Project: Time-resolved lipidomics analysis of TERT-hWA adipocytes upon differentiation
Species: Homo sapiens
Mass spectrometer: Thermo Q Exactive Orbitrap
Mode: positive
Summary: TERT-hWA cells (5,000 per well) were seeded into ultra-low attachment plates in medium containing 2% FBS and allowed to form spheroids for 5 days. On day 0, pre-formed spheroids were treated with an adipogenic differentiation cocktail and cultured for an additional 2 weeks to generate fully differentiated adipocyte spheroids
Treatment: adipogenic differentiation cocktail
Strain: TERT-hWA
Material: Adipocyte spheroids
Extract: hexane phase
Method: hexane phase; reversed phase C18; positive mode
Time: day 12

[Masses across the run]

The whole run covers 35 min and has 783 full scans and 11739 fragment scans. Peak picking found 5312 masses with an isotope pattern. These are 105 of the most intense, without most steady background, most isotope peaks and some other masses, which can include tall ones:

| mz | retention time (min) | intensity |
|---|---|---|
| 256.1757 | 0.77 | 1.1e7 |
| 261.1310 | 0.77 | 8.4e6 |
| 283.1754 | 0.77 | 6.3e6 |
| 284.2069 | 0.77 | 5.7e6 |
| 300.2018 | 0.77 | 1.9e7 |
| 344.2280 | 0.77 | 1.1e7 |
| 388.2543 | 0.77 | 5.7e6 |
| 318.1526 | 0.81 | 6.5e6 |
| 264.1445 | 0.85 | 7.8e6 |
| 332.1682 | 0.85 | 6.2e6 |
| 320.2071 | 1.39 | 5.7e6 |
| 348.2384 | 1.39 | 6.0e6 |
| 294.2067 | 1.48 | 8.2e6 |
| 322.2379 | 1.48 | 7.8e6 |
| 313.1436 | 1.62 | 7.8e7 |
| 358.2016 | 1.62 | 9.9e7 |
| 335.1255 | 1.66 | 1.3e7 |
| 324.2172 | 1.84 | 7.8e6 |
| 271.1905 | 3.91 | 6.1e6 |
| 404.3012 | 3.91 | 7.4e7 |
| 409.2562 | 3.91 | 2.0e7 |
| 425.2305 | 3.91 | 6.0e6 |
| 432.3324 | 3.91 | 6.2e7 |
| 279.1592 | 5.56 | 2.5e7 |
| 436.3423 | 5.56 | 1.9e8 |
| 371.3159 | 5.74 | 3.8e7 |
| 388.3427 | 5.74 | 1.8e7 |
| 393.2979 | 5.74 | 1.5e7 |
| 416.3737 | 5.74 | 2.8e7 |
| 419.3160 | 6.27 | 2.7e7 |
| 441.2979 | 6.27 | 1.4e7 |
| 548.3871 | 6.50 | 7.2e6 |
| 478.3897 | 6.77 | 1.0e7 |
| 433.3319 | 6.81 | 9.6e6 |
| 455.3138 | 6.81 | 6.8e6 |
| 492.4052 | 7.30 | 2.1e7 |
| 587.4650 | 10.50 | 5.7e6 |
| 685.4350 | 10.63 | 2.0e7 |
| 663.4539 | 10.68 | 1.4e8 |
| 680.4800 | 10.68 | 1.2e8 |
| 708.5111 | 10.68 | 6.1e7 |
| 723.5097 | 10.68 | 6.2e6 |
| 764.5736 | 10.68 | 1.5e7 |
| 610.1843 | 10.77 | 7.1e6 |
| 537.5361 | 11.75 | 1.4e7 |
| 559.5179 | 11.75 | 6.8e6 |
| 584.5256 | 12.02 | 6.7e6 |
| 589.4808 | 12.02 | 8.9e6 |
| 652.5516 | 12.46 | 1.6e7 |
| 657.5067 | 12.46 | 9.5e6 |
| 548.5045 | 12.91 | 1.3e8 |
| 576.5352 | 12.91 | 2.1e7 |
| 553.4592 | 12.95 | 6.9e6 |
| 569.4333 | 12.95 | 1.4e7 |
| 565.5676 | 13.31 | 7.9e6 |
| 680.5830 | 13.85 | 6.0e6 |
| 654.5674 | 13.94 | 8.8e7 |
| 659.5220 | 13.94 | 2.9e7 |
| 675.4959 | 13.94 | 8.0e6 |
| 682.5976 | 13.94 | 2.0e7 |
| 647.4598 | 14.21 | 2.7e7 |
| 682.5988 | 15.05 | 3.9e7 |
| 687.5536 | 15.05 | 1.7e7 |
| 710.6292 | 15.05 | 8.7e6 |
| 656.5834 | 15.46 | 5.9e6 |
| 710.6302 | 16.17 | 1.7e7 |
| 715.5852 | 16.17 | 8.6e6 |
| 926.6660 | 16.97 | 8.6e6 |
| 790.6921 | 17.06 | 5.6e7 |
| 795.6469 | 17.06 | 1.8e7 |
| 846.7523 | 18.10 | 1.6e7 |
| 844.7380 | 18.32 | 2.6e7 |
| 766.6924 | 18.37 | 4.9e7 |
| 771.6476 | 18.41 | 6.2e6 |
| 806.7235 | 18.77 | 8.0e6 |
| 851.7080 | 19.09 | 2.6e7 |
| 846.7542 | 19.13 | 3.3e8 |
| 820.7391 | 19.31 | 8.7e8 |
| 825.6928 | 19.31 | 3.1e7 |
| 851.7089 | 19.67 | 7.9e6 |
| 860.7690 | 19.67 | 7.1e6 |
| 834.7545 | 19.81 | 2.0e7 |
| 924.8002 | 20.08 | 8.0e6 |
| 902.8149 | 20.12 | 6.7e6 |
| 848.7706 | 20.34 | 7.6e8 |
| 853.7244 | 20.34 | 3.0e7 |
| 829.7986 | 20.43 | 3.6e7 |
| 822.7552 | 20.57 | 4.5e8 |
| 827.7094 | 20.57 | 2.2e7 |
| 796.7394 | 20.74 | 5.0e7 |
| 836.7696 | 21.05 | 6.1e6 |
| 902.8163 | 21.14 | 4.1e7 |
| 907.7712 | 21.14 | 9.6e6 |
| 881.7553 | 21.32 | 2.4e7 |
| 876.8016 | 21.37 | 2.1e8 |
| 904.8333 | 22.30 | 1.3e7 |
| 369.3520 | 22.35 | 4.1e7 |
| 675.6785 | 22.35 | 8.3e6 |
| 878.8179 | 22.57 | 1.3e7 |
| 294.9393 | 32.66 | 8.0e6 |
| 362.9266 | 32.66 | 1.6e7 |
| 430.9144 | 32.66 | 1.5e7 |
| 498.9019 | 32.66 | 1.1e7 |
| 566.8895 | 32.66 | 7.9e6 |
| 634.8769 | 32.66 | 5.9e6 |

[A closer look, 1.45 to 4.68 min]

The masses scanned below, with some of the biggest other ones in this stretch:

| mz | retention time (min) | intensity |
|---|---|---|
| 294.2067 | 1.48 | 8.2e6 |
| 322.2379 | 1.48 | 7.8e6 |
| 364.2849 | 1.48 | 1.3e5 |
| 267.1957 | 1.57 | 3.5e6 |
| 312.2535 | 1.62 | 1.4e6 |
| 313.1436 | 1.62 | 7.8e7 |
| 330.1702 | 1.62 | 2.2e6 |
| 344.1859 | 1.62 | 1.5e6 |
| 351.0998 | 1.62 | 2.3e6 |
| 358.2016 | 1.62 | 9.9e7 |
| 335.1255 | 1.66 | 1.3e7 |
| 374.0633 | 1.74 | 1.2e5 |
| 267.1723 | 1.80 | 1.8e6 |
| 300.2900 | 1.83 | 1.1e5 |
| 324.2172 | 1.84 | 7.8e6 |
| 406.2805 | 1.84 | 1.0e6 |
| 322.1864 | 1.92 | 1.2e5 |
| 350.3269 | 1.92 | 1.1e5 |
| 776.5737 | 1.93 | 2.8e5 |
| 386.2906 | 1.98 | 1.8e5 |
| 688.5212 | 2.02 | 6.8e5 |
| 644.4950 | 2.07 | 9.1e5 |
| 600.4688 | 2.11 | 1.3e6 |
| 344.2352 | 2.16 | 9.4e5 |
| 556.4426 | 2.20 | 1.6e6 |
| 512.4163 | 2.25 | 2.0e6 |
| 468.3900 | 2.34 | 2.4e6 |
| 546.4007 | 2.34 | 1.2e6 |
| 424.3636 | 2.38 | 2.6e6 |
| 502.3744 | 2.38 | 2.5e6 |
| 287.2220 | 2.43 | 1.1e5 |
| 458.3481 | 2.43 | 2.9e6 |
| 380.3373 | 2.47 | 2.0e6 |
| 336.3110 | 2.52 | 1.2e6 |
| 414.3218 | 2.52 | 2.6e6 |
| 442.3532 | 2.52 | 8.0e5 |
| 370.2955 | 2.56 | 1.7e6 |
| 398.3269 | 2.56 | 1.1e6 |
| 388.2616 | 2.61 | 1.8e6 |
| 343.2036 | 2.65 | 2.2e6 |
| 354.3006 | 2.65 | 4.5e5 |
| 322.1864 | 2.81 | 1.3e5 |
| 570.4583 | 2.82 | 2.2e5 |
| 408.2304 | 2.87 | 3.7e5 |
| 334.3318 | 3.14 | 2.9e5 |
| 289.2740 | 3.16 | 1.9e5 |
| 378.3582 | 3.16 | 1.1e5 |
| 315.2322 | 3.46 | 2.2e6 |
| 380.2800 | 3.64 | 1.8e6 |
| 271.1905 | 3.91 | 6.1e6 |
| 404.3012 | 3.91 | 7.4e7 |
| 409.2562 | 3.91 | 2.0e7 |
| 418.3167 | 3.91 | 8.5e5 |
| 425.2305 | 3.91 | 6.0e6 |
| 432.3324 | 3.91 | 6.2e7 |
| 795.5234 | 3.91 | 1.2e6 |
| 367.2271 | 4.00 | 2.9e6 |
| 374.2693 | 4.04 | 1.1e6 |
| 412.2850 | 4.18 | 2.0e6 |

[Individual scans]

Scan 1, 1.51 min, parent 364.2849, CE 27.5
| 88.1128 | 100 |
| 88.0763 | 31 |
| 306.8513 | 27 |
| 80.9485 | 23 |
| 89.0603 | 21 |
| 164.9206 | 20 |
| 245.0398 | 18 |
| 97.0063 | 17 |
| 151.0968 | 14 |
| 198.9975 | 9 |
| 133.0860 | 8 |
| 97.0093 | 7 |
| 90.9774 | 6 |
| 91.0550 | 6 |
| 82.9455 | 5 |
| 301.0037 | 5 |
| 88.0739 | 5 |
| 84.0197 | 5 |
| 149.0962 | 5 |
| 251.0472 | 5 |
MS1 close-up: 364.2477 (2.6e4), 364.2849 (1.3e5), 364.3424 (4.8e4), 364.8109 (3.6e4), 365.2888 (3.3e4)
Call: Ion formula C22H38NO3+; adduct and structure open. Confidence 0.97.
Peak formulas, by exact mass:
88.0763 C4H10NO+
88.1128 C5H14N+
91.0550 C7H7+
149.0962 C10H13O+
Structure candidates for C22H34O3 [M+NH4]+, most likely first:
Ginkgolic acid, CCCCCCC=CCCCCCCCc1cccc(O)c1C(=O)O: 13%
other: 87%

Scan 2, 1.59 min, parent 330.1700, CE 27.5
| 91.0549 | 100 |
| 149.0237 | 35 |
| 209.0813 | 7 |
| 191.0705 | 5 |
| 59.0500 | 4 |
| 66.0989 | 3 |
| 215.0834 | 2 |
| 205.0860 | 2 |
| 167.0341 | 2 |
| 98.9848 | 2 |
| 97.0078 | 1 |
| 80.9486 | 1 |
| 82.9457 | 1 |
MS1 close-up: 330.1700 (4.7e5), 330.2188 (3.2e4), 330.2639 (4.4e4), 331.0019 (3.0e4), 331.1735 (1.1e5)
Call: Ion formula C19H24NO4+; adduct and structure open. Confidence 0.99.
Peak formulas, by exact mass:
91.0549 C7H7+
149.0237 C8H5O3+
191.0705 C11H11O3+
209.0813 C11H13O4+

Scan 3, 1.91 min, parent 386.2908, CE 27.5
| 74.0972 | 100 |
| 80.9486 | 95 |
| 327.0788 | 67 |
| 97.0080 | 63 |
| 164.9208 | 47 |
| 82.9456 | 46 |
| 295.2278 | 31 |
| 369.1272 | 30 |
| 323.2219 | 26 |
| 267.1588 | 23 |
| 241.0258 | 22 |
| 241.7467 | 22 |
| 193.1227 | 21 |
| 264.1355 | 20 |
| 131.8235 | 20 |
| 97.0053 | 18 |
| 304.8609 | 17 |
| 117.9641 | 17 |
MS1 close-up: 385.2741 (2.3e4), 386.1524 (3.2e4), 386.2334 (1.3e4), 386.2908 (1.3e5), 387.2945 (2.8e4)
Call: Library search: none. No formula scored well. Losses from the precursor: C3H9NO2 to 295.2278. Small ions: 74.0972 C4H12N+.

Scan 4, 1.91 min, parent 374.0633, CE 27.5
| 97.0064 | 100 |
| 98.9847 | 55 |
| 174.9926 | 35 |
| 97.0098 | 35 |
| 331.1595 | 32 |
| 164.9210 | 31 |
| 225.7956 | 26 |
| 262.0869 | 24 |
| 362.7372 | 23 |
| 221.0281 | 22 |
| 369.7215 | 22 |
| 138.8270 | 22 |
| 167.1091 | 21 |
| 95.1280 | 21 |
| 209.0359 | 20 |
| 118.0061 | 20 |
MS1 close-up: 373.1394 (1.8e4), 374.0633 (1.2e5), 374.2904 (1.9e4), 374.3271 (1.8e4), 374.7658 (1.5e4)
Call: Likely inorganic or metal-containing ion. A better scan would help confirm this. Confidence 0.78.

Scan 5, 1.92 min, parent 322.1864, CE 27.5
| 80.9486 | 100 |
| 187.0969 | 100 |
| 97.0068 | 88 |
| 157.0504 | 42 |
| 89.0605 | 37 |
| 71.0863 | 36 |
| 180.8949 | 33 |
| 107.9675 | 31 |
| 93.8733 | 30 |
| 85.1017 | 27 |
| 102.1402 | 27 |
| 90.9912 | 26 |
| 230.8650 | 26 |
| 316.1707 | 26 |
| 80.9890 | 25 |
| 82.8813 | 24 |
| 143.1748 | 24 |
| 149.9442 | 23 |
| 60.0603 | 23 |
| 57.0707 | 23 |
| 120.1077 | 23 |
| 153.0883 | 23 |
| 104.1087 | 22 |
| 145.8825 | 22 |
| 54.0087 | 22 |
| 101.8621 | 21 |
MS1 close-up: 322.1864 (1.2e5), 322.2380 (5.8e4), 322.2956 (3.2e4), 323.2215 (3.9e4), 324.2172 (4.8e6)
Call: Tentative composition C14H28NO7+. The call may need more than this one scan. Much of the strong signal is not assigned to this ion. The spectrum may be mixed.

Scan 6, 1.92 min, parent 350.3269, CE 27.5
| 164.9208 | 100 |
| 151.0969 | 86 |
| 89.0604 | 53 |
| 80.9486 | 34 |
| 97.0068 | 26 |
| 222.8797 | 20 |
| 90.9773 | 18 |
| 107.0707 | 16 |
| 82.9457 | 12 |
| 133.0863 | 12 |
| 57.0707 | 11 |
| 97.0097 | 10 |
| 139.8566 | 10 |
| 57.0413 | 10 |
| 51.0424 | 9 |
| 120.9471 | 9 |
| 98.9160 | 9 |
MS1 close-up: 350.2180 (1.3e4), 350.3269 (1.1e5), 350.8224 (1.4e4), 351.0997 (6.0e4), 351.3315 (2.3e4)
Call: Ion formula C19H44NO4+; adduct and structure open. A better scan would help confirm this. Much of the strong signal is not assigned to this ion.

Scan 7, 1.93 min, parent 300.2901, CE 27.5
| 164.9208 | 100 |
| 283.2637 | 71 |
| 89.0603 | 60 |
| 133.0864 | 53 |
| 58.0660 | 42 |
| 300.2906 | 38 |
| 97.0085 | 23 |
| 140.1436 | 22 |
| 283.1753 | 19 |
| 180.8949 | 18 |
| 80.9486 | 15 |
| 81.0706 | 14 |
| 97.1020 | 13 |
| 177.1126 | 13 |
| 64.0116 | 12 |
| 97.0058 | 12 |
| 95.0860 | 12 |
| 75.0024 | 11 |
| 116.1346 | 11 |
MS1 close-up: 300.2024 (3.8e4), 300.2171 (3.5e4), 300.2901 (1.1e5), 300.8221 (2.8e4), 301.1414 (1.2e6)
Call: Tentative composition C18H38NO2+. Much of the strong signal is not assigned to this ion. The spectrum may be mixed.

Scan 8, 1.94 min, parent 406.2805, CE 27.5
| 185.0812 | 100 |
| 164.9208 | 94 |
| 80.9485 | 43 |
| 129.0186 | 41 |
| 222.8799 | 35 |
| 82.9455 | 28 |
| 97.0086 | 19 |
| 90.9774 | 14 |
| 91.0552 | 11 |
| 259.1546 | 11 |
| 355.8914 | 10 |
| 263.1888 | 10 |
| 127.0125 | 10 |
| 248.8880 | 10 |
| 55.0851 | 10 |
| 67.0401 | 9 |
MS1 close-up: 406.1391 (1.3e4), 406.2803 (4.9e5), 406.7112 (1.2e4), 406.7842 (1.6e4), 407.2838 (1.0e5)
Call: Tentative composition C20H40NO7+. Much of the strong signal is not assigned to this ion.

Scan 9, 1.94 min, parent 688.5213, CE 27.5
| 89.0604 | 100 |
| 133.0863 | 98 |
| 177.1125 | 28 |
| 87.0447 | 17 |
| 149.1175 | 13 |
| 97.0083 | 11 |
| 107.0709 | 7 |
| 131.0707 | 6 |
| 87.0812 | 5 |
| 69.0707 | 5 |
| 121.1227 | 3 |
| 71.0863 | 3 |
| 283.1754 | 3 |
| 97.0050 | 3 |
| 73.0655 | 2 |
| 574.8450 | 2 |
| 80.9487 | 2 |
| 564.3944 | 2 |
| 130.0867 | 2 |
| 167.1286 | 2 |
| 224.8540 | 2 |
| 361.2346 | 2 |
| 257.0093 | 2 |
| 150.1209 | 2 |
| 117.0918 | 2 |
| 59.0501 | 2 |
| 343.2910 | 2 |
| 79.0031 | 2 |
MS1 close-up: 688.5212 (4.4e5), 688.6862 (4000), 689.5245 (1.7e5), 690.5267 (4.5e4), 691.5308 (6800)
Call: Ion C34H74NO12+, likely [M+NH4]+ of C34H70O12; structure open. Confidence 0.85.
Peak formulas, by exact mass:
69.0707 C5H9+
87.0447 C4H7O2+
87.0812 C5H11O+
89.0604 C4H9O2+
107.0709 C4H11O3+
131.0707 C6H11O3+
133.0863 C6H13O3+
149.1175 C7H17O3+
177.1125 C8H17O4+
Structure candidates for C34H70O12 [M+NH4]+, most likely first:
CCCCCCCCCCCCOCCOCCOCCOCCOCCOCCOCCOCCOCCOCCOCCO: 36%
CCCCCCCCCCC(C)OCCOCCOCCOCCOCCOCCOCCOCCOCCOCCOCCO (in silico): 4%
other: 60%

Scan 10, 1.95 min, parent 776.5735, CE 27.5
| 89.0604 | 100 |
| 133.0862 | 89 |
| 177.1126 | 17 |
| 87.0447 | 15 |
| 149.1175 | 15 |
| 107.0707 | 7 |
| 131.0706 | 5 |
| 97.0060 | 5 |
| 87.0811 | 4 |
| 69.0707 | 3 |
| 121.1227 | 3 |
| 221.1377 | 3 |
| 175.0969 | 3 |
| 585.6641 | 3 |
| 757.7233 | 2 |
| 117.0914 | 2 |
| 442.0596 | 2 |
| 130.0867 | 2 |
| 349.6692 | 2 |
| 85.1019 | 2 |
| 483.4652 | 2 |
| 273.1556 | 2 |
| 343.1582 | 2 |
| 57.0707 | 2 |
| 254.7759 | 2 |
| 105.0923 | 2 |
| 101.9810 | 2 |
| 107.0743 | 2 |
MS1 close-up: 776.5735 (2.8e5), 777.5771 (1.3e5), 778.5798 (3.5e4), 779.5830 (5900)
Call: Tentative composition C38H82NO14+. Confidence 0.50. Class: Organooxygen compounds.
Peak formulas, by exact mass:
87.0447 C4H7O2+
87.0811 C5H11O+
89.0604 C4H9O2+
107.0707 C4H11O3+
131.0706 C6H11O3+
133.0862 C6H13O3+
149.1175 C7H17O3+
177.1126 C8H17O4+
Structure candidates for C38H78O14 [M+NH4]+, most likely first:
CCCCCCCCCCCCOCCOCCOCCOCCOCCOCCOCCOCCOCCOCCOCCOCCOCCO: 42%
other: 58%

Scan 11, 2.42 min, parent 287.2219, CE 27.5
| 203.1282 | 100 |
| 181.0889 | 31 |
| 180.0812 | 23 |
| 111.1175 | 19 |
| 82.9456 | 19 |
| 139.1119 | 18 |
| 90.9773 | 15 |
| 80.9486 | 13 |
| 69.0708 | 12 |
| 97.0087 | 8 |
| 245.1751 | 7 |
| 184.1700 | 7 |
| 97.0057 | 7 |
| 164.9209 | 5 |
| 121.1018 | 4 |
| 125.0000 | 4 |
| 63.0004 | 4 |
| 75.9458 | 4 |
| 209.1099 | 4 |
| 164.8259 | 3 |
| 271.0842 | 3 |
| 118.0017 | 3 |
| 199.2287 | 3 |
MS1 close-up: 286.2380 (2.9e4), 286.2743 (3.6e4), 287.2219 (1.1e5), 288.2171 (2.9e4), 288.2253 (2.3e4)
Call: Ion C16H31O4+, likely [M+H]+ of C16H30O4; structure open. Confidence 0.95.
Peak formulas, by exact mass:
69.0708 C5H9+
111.1175 C8H15+
121.1018 C9H13+
139.1119 C9H15O+
203.1282 C10H19O4+ (C6H12 lost)
245.1751 C13H25O4+ (C3H6 lost)

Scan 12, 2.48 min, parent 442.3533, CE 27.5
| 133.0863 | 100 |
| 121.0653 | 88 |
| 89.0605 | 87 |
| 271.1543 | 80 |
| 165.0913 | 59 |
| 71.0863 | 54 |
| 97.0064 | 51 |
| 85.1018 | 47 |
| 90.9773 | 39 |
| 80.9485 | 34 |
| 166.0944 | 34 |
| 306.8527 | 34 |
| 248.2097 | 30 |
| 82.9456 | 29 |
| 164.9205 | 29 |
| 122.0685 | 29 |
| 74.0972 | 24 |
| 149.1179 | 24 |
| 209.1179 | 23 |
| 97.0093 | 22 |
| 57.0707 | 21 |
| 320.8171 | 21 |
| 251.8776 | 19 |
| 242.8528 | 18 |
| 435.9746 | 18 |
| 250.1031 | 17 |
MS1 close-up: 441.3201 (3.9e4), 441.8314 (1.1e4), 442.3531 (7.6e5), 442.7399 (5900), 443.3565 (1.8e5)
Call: Ion formula C25H48NO5+; adduct and structure open. Confidence 0.98.
Peak formulas, by exact mass:
57.0707 C4H9+
71.0863 C5H11+
85.1018 C6H13+
121.0653 C8H9O+
149.1179 C7H17O3+
165.0913 C10H13O2+
209.1179 C12H17O3+
271.1543 C14H23O5+

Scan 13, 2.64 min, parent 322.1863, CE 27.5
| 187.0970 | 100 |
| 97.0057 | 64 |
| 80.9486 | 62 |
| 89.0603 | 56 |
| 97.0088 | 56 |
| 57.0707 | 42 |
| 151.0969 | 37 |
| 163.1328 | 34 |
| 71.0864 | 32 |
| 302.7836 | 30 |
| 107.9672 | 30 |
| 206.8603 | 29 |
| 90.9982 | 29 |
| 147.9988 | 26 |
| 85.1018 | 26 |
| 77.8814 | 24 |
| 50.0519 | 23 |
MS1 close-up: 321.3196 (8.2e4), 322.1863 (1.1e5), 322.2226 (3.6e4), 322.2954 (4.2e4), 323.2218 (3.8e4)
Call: Tentative composition C14H28NO7+. The call may need more than this one scan. The spectrum may be mixed.

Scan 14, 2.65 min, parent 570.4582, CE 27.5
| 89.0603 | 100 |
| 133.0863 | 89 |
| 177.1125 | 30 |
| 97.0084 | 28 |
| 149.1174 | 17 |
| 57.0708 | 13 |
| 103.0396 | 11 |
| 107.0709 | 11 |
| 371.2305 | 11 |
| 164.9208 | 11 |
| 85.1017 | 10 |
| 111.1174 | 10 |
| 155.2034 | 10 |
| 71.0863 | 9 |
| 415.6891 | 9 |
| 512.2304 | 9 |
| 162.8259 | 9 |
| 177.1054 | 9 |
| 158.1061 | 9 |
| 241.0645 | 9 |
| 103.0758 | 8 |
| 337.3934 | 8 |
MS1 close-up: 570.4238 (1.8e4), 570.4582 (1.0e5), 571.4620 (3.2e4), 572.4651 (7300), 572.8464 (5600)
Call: Ion C29H64NO9+, likely [M+NH4]+ of C29H60O9; structure open. Confidence 0.80.
Peak formulas, by exact mass:
57.0708 C4H9+
71.0863 C5H11+
85.1017 C6H13+
89.0603 C4H9O2+
103.0396 C4H7O3+
103.0758 C5H11O2+
107.0709 C4H11O3+
111.1174 C8H15+
133.0863 C6H13O3+
149.1174 C7H17O3+
177.1125 C8H17O4+
371.2305 C16H35O9+
Structure candidates for C29H60O9 [M+NH4]+, most likely first:
CCCCCCCCCCCCCOCCOCCOCCOCCOCCOCCOCCOCCO: 49%
CC(C)CCCCCCCCCCOCCOCCOCCOCCOCCOCCOCCOCCO: 5%
CCCCCCCCCCCC(C)OCCOCCOCCOCCOCCOCCOCCOCCO: 3%
other: 43%

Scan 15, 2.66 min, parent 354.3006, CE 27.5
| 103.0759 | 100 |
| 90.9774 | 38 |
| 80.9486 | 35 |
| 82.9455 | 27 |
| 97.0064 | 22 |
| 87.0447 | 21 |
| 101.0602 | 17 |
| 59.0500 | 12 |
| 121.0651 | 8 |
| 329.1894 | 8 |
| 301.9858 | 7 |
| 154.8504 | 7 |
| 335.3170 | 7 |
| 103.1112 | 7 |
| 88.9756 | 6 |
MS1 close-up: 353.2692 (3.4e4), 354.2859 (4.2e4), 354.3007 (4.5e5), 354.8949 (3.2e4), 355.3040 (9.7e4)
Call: Tentative composition C21H40NO3+. A better scan would help confirm this. Confidence 0.75.
Peak formulas, by exact mass:
59.0500 C3H7O+
87.0447 C4H7O2+
101.0602 C5H9O2+
103.0759 C5H11O2+
121.0651 C8H9O+

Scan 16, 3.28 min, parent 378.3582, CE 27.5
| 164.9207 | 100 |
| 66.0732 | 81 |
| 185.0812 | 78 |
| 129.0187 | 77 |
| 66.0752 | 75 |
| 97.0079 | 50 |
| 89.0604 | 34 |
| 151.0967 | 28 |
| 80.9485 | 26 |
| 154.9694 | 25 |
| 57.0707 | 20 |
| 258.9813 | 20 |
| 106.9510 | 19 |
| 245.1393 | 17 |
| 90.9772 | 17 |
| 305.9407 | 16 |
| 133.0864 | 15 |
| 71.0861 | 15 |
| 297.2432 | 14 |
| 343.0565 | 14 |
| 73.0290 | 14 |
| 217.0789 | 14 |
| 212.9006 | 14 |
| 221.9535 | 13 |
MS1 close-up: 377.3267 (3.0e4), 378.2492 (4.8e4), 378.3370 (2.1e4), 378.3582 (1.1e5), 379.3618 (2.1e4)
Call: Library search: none. No formula scored well. Small ions: 133.0864 C6H13O3+, 89.0604 C4H9O2+, 73.0290 C3H5O2+, 71.0861 C5H11+, 57.0707 C4H9+. Often a marker: 133.0864 (polyethylene glycol unit), 89.0604 (polyethylene glycol unit); isomers are possible. The spectrum may be mixed.

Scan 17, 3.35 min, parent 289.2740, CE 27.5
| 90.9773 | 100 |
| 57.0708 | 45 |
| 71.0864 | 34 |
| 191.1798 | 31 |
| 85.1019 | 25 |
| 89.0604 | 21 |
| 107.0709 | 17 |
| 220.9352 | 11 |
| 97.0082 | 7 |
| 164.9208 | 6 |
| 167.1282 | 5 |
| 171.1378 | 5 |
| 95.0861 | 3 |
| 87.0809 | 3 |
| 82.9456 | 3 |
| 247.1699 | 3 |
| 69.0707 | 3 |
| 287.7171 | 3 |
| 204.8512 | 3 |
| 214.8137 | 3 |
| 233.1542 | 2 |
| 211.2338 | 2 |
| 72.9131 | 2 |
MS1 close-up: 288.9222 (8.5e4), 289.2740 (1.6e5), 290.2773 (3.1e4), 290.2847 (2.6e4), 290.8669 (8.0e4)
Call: Ion C17H37O3+, likely [M+H]+ of C17H36O3; structure open. Confidence 0.97.
Peak formulas, by exact mass:
57.0708 C4H9+
71.0864 C5H11+
85.1019 C6H13+
107.0709 C4H11O3+
191.1798 C14H23+

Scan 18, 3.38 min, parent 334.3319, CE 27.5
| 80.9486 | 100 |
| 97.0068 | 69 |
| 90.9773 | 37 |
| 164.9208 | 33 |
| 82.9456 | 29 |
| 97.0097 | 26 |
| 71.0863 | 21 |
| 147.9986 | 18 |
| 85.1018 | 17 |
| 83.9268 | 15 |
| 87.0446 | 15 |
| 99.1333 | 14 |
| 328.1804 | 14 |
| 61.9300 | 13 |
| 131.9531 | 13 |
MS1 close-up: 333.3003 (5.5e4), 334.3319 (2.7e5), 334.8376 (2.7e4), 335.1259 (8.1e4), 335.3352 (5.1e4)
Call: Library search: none. No formula scored well. Small ions: 87.0446 C4H7O2+, 85.1018 C6H13+, 71.0863 C5H11+.

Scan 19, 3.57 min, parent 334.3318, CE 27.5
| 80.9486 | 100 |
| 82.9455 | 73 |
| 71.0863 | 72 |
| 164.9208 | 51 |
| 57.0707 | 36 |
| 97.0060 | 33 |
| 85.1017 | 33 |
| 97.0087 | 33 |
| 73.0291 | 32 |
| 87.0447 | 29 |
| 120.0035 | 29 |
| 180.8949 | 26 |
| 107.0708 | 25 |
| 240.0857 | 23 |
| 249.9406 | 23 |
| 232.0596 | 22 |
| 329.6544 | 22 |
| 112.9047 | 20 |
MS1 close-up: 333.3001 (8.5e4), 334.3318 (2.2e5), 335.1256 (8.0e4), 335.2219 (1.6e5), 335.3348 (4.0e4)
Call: Tentative composition C19H44NO3+. A better scan would help confirm this. Much of the strong signal is not assigned to this ion.

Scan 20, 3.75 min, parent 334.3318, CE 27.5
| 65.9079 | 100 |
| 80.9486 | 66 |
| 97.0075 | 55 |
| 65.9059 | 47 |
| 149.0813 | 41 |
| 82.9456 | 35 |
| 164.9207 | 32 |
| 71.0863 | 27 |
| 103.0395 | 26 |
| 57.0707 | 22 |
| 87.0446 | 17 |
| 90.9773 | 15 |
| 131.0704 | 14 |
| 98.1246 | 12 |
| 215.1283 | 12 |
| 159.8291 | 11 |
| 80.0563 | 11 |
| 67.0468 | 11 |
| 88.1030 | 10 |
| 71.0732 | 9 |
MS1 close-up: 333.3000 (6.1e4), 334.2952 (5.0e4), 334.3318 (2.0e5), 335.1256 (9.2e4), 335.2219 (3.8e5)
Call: Tentative composition C19H44NO3+. A better scan would help confirm this. Much of the strong signal is not assigned to this ion.

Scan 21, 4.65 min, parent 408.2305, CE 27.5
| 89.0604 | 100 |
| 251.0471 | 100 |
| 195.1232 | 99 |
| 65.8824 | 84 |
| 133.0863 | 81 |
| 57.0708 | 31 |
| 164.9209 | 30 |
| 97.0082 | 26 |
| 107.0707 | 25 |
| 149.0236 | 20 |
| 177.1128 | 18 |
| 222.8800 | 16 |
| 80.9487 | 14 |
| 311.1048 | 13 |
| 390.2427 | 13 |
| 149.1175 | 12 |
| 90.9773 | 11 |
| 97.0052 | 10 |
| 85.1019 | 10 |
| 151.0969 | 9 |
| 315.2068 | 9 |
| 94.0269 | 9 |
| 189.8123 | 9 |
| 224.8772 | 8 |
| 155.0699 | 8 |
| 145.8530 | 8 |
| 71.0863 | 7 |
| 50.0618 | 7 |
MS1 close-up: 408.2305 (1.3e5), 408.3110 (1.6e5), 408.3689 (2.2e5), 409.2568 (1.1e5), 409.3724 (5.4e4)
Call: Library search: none. No formula scored well. Small ions: 149.1175 C7H17O3+, 133.0863 C6H13O3+, 107.0707 C4H11O3+, 89.0604 C4H9O2+, 85.1019 C6H13+, 71.0863 C5H11+, 57.0708 C4H9+. Often a marker: 133.0863 (polyethylene glycol unit), 89.0604 (polyethylene glycol unit); isomers are possible. The spectrum may be mixed.

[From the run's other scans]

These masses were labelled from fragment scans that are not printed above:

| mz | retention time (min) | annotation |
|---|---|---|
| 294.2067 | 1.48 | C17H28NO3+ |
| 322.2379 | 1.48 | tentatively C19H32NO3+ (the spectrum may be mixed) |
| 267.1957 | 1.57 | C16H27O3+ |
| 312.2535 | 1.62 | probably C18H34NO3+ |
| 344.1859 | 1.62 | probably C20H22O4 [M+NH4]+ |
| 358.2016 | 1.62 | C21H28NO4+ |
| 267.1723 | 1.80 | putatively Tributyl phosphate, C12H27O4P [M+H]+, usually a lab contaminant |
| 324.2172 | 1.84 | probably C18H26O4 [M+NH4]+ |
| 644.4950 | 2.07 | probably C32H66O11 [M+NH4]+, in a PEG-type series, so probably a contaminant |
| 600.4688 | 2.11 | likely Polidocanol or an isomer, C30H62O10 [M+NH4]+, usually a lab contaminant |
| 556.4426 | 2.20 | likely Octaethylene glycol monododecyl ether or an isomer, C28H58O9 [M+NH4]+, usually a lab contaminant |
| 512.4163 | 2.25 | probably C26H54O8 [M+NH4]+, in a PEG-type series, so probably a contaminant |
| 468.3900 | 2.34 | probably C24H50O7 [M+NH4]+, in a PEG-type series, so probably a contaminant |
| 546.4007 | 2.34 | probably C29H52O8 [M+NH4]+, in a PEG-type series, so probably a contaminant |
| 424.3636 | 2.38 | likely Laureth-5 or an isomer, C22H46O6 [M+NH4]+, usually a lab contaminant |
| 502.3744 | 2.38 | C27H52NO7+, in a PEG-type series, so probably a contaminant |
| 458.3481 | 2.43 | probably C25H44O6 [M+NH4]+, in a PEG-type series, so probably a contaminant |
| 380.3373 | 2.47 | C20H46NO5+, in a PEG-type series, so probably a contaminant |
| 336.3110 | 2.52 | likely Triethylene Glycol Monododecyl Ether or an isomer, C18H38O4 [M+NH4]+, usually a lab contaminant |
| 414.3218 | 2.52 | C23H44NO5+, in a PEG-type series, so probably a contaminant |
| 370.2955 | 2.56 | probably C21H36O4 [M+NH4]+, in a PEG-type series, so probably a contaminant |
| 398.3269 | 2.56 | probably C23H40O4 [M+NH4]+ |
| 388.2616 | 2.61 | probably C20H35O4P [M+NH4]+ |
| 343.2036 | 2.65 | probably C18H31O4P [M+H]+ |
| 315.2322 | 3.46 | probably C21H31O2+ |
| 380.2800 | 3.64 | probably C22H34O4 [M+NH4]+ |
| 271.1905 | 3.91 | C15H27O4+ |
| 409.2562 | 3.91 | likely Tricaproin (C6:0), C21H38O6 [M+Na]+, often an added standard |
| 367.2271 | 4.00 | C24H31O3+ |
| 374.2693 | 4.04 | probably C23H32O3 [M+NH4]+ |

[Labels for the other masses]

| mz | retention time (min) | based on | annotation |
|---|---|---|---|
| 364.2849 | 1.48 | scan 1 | C22H38NO3+ |
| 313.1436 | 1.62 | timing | probably [M+H]+ of the molecule that gives 330.1702 (C19H20O4) |
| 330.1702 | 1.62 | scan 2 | C19H24NO4+, which with 313.1436, 335.1255 and 351.0998 fits [M+NH4]+ of C19H20O4 |
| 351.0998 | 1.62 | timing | probably [M+K]+ of the molecule that gives 330.1702 (C19H20O4) |
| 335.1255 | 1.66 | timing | probably [M+Na]+ of the molecule that gives 330.1702 (C19H20O4) |
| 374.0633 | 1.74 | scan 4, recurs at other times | probably an inorganic or metal-containing ion (perhaps background, or a peak's tail) |
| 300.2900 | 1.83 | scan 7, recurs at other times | tentatively C18H38NO2+ (the spectrum may be mixed) (perhaps background, or a peak's tail) |
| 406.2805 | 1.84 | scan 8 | tentatively C20H40NO7+ (the spectrum may be mixed) |
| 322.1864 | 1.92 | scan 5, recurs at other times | tentatively C14H28NO7+ (the spectrum may be mixed) (perhaps background, or a peak's tail) |
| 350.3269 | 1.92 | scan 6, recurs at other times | probably C19H44NO4+ (the spectrum may be mixed) (perhaps background, or a peak's tail) |
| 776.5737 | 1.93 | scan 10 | tentatively C38H82NO14+, in a PEG-type series, so probably a contaminant |
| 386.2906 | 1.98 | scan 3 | unknown |
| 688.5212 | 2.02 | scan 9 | probably C34H70O12 [M+NH4]+, in a PEG-type series, so probably a contaminant |
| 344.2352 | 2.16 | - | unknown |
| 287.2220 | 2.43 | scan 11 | probably C16H30O4 [M+H]+ |
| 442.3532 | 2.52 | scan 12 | C25H48NO5+ |
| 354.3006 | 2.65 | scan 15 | tentatively C21H40NO3+ |
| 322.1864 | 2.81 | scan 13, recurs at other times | tentatively C14H28NO7+ (the spectrum may be mixed) (perhaps background, or a peak's tail) |
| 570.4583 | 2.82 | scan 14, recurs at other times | probably C29H60O9 [M+NH4]+ (perhaps background, or a peak's tail) |
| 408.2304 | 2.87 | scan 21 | unknown |
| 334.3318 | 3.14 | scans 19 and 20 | tentatively C19H44NO3+ (the spectrum may be mixed) |
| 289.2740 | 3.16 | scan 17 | probably C17H36O3 [M+H]+ |
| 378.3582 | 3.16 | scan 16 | unknown |
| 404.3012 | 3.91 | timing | probably [M+NH4]+ of the molecule that gives 409.2562 (likely Tricaproin (C6:0)), often an added standard |
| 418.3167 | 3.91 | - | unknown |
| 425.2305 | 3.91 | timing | probably [M+K]+ of the molecule that gives 409.2562 (likely Tricaproin (C6:0)), often an added standard |
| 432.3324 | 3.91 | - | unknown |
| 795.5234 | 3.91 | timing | probably [2M+Na]+ of the molecule that gives 409.2562 (likely Tricaproin (C6:0)), often an added standard |
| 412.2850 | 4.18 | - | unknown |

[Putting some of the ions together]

- At 1.62 min, 4 masses probably come from one molecule, C19H20O4: 330.1702 [M+NH4]+, 313.1436 [M+H]+, 335.1255 [M+Na]+ and 351.0998 [M+K]+.
- At 3.91 min, 4 masses probably come from one molecule, likely Tricaproin (C6:0) (C21H38O6), often an added standard: 409.2562 [M+Na]+, 404.3012 [M+NH4]+, 425.2305 [M+K]+ and 795.5234 [2M+Na]+.